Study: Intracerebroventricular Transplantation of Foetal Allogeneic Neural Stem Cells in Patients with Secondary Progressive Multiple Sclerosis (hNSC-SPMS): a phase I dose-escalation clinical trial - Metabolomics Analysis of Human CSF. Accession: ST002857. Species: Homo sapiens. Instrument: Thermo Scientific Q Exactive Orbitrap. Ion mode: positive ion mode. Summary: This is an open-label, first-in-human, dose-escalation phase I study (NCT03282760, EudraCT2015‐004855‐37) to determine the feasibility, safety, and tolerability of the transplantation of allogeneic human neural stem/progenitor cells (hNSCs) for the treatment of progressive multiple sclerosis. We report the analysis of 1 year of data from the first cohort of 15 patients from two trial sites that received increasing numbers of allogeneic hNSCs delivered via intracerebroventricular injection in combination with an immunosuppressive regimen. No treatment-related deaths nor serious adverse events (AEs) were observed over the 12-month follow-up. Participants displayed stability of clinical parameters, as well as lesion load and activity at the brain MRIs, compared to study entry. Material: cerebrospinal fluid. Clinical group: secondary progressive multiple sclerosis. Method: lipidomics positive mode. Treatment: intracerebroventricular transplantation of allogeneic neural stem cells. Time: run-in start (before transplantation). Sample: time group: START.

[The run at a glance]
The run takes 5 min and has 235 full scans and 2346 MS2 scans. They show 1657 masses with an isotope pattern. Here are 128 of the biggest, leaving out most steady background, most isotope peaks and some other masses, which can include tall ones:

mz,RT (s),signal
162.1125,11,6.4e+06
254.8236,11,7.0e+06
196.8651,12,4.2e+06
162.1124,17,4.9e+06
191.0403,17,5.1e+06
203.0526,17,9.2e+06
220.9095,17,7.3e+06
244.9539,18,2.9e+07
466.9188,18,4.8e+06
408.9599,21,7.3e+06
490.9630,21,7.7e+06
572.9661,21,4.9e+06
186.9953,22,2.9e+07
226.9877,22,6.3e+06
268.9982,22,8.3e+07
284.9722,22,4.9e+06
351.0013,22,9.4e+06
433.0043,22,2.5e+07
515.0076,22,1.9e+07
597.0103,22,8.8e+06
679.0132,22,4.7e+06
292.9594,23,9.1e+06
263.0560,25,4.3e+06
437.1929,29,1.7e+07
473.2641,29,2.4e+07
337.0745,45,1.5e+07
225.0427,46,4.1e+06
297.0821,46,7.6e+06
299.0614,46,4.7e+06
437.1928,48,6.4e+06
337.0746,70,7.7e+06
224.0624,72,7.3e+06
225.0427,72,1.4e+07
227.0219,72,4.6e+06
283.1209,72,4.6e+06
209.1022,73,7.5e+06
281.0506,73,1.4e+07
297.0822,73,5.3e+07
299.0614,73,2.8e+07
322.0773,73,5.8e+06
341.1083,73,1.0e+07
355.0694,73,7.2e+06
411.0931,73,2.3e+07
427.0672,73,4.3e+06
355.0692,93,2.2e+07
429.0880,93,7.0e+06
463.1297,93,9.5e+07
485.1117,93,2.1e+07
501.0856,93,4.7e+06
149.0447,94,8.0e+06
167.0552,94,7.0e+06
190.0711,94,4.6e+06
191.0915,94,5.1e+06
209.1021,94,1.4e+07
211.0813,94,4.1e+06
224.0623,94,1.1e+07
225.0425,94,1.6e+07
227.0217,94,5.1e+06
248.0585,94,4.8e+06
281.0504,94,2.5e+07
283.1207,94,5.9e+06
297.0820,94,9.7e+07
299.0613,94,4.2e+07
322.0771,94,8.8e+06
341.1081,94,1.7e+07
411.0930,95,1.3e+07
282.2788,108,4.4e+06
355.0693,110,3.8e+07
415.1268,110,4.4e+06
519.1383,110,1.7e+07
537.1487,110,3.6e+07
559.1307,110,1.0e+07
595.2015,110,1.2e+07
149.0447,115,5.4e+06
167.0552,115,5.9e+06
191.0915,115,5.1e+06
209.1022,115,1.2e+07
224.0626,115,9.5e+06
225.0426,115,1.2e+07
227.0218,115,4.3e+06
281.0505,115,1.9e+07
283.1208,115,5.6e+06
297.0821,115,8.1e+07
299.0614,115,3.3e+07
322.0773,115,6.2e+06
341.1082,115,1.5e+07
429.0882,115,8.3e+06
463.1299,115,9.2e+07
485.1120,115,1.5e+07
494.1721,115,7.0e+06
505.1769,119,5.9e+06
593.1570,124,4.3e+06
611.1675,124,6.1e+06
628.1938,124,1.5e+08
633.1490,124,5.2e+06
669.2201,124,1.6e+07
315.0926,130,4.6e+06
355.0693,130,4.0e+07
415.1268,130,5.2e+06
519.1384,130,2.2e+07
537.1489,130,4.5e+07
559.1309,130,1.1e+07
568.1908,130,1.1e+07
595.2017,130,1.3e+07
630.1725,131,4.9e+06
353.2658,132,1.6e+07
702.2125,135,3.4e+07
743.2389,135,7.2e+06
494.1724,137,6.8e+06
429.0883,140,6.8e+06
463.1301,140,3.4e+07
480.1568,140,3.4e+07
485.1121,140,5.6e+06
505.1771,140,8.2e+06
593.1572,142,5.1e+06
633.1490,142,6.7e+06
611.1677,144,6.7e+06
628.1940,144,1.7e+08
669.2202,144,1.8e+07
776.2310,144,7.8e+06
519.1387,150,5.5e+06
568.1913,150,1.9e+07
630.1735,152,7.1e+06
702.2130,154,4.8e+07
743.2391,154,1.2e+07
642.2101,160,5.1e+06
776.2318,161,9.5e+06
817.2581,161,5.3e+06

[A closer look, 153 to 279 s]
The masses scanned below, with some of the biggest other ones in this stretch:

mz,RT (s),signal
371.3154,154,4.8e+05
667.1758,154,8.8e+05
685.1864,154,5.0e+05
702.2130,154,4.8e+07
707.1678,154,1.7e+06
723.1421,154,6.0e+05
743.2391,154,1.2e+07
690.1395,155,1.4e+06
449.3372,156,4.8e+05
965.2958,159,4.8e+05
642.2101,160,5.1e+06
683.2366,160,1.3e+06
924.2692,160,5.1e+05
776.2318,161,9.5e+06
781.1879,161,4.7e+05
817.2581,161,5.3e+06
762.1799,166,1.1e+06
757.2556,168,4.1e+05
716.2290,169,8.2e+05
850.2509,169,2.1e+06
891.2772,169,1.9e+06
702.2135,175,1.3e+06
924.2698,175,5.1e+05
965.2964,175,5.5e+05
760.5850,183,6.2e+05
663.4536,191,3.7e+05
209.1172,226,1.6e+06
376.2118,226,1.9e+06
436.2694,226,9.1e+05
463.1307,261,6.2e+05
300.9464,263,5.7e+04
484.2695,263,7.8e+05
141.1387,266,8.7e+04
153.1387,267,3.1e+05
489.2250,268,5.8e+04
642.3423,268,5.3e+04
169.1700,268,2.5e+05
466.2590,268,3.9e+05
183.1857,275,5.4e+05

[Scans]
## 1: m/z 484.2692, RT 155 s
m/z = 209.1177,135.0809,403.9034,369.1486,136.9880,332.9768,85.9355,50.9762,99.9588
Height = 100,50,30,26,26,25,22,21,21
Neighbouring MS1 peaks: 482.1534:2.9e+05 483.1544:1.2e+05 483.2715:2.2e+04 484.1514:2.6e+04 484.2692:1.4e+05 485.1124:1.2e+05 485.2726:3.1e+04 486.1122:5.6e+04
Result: C28H38NO6+; most likely C28H34O6 as [M+NH4]+. No structure assigned. This scan alone may not settle the call. Estimated probability 0.92.
Possible structures for C28H34O6 [M+NH4]+ (probability): CC(C)(c1ccc(OCC(O)CO)cc1)c1ccc(OCC(O)COCc2ccccc2)cc1 (in silico) (20%); none of these (80%)
Peak assignments: m/z 135.0809 C9H11O+; m/z 209.1177 C12H17O3+

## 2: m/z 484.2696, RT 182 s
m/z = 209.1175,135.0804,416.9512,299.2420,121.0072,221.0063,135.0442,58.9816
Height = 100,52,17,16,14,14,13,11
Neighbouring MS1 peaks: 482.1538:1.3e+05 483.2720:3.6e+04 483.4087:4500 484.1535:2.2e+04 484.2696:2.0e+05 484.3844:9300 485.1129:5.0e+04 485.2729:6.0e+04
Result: Ion formula probably C28H38NO6+. Another ion of the same compound would help confirm this. Estimated probability 0.73.
Peak assignments: m/z 135.0442 C8H7O2+; m/z 135.0804 C9H11O+; m/z 209.1175 C12H17O3+

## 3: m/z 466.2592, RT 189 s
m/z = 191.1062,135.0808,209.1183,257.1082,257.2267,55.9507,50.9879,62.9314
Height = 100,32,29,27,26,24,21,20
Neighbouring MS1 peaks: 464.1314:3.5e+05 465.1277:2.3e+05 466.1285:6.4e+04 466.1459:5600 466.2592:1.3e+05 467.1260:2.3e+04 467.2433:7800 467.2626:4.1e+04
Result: Ion formula probably C28H36NO5+. Estimated probability 0.85.
Possible structures for C28H32O5 [M+NH4]+ (probability): Cc1ccc(OCC(O)COc2ccc(C(C)(C)c3ccc(OCC4CO4)cc3)cc2)cc1 (13%); none of these (87%)
Peak assignments: m/z 135.0808 C9H11O+; m/z 191.1062 C12H15O2+; m/z 209.1183 C12H17O3+; m/z 257.2267 C19H29+

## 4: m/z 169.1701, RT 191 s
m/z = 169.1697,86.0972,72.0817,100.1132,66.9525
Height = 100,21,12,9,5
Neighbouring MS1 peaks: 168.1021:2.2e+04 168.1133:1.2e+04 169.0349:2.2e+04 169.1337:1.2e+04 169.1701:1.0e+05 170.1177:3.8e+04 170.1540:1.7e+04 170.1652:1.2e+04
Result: C10H21N2+; most likely C10H20N2 as [M+H]+. No structure assigned. Estimated probability 0.71.
Peak assignments: m/z 72.0817 C4H10N+ (C6H11N lost); m/z 86.0972 C5H12N+ (C5H9N lost); m/z 100.1132 C6H14N+ (C4H7N lost); m/z 169.1697 C10H21N2+ precursor

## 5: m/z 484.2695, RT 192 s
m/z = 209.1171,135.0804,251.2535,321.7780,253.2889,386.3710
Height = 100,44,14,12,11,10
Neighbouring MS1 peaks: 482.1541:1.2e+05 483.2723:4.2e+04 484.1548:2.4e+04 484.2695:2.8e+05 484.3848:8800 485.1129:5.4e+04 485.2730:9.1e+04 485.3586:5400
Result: Ion formula probably C28H38NO6+. Another ion of the same compound would help confirm this. Estimated probability 0.84.
Peak assignments: m/z 135.0804 C9H11O+; m/z 209.1171 C12H17O3+

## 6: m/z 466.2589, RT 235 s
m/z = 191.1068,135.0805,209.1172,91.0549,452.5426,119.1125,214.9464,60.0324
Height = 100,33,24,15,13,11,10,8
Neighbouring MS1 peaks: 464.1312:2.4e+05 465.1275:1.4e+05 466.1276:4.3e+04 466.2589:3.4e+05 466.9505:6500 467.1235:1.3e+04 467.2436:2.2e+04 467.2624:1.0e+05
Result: C28H36NO5+; most likely C28H32O5 as [M+NH4]+. No structure assigned. Estimated probability 0.91.
Possible structures for C28H32O5 [M+NH4]+ (probability): CC(C)(c1ccc(OCC(O)COCc2ccccc2)cc1)c1ccc(OCC2CO2)cc1 (in silico) (19%); none of these (81%)
Peak assignments: m/z 91.0549 C7H7+; m/z 135.0805 C9H11O+; m/z 191.1068 C12H15O2+; m/z 209.1172 C12H17O3+

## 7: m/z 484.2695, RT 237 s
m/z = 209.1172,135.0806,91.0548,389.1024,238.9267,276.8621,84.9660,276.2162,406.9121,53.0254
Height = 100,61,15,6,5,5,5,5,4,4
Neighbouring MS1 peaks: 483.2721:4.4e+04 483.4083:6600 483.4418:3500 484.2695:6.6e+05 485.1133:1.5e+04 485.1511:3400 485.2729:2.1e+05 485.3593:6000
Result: C28H38NO6+; most likely C28H34O6 as [M+NH4]+. No structure assigned. Estimated probability 0.97.
Possible structures for C28H34O6 [M+NH4]+ (probability): CC(C)(c1ccc(OCC(O)CO)cc1)c1ccc(OCC(O)COCc2ccccc2)cc1 (in silico) (22%); none of these (78%)
Peak assignments: m/z 91.0548 C7H7+; m/z 135.0806 C9H11O+; m/z 209.1172 C12H17O3+; m/z 276.2162 C14H30NO4+

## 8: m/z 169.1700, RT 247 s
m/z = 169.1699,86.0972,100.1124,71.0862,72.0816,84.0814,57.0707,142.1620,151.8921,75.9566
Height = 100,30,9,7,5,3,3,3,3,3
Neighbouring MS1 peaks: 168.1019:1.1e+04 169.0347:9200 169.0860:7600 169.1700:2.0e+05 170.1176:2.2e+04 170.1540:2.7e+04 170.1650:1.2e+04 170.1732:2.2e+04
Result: Ion formula C10H21N2+; adduct and structure open. Estimated probability 0.99.
Peak assignments: m/z 57.0707 C4H9+ (C6H12N2 lost); m/z 71.0862 C5H11+ (C5H10N2 lost); m/z 72.0816 C4H10N+ (C6H11N lost); m/z 84.0814 C5H10N+ (C5H11N lost); m/z 86.0972 C5H12N+ (C5H9N lost); m/z 100.1124 C6H14N+ (C4H7N lost); m/z 169.1699 C10H21N2+ precursor

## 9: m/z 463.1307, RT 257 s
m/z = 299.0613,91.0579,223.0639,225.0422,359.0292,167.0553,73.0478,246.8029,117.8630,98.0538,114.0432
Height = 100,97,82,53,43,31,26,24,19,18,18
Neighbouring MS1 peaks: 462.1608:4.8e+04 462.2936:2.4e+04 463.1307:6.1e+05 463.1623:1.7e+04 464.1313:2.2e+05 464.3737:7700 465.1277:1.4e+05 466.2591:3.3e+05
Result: Likely siloxane background ion. Estimated probability 0.90.

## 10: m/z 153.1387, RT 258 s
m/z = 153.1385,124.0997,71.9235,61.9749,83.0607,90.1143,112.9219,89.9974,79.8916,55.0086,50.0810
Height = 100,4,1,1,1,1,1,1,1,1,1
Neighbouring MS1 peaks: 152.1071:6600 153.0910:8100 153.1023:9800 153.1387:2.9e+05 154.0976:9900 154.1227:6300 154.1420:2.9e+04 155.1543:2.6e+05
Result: Ion formula probably C9H17N2+.

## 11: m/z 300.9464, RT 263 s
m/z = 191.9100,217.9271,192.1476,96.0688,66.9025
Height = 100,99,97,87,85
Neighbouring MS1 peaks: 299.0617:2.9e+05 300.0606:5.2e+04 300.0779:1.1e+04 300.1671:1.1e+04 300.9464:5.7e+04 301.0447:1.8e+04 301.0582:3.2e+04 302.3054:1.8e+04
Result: Likely inorganic or metal-containing ion. Estimated probability 0.65. The spectrum may be mixed.

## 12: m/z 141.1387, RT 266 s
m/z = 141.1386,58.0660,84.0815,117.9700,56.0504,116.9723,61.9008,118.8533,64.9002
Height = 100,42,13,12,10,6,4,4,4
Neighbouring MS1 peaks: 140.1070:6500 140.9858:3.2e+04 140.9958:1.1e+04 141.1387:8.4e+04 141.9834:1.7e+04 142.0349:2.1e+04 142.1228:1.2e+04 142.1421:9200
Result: Ion formula C8H17N2+; adduct and structure open. Estimated probability 1.00.
Peak assignments: m/z 56.0504 C3H6N+ (C5H11N lost); m/z 58.0660 C3H8N+ (C5H9N lost); m/z 84.0815 C5H10N+ (C3H7N lost); m/z 141.1386 C8H17N2+ precursor

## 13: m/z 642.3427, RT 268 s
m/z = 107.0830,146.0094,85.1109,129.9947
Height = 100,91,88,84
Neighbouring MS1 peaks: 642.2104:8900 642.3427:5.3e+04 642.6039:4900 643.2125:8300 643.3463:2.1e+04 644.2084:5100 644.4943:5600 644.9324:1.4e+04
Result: Ion formula probably C39H48NO7+. This scan alone may not settle the call. Much of the strong signal is not assigned to this ion.

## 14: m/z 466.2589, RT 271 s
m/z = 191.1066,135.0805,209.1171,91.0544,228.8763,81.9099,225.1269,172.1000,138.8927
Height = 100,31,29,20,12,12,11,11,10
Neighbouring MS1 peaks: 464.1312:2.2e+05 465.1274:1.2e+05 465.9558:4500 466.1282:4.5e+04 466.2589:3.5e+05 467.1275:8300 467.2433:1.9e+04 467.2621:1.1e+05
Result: C28H36NO5+; most likely C28H32O5 as [M+NH4]+. No structure assigned. Estimated probability 0.92. Likely class: Benzene and substituted derivatives.
Possible structures for C28H32O5 [M+NH4]+ (probability): CC(C)(c1ccc(OCC(O)COCc2ccccc2)cc1)c1ccc(OCC2CO2)cc1 (in silico) (19%); none of these (81%)
Peak assignments: m/z 91.0544 C7H7+; m/z 135.0805 C9H11O+; m/z 191.1066 C12H15O2+; m/z 209.1171 C12H17O3+; m/z 225.1269 C16H17O+

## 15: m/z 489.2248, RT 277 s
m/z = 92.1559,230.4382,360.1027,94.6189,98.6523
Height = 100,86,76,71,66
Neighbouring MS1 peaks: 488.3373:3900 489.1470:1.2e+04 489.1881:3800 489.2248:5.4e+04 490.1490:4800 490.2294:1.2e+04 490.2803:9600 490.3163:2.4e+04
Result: Ion formula C28H34NaO6+; adduct and structure open. Another ion of the same compound would help confirm this. Much of the strong signal is not assigned to this ion.

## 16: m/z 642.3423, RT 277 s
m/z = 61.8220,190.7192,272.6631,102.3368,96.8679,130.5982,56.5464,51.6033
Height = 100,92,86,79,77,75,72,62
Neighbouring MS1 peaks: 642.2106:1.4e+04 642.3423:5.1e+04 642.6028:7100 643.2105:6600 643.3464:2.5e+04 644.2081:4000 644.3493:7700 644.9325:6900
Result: Ion formula probably C39H48NO7+. This scan alone may not settle the call. Much of the strong signal is not assigned to this ion.

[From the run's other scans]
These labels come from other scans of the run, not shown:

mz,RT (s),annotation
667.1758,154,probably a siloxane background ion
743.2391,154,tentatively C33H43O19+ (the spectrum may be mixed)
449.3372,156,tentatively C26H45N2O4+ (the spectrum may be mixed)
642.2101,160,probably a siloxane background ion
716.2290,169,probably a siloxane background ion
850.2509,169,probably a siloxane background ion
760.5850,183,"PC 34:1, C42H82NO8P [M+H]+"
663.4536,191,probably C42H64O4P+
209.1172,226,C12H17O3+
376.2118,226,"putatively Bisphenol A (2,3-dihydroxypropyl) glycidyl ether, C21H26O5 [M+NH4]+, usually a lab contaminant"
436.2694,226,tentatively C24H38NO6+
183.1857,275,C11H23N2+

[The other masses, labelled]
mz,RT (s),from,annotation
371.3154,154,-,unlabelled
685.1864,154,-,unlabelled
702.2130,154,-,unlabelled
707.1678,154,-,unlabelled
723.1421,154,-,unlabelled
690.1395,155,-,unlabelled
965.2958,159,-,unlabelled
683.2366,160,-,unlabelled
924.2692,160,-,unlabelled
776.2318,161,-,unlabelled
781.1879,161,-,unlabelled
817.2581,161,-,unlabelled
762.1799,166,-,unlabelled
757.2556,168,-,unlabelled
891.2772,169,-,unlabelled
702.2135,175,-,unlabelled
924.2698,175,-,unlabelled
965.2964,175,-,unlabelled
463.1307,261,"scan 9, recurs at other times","probably a siloxane background ion (perhaps background, or a peak's tail)"
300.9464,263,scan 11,probably an inorganic or metal-containing ion
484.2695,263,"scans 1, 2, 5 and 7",probably C28H34O6 [M+NH4]+
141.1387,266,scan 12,C8H17N2+
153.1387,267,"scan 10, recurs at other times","tentatively C9H17N2+ (perhaps background, or a peak's tail)"
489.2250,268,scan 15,probably C28H34NaO6+ (the spectrum may be mixed)
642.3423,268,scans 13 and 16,tentatively C39H48NO7+ (the spectrum may be mixed)
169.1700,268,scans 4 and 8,probably C10H20N2 [M+H]+
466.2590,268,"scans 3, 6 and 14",probably C28H32O5 [M+NH4]+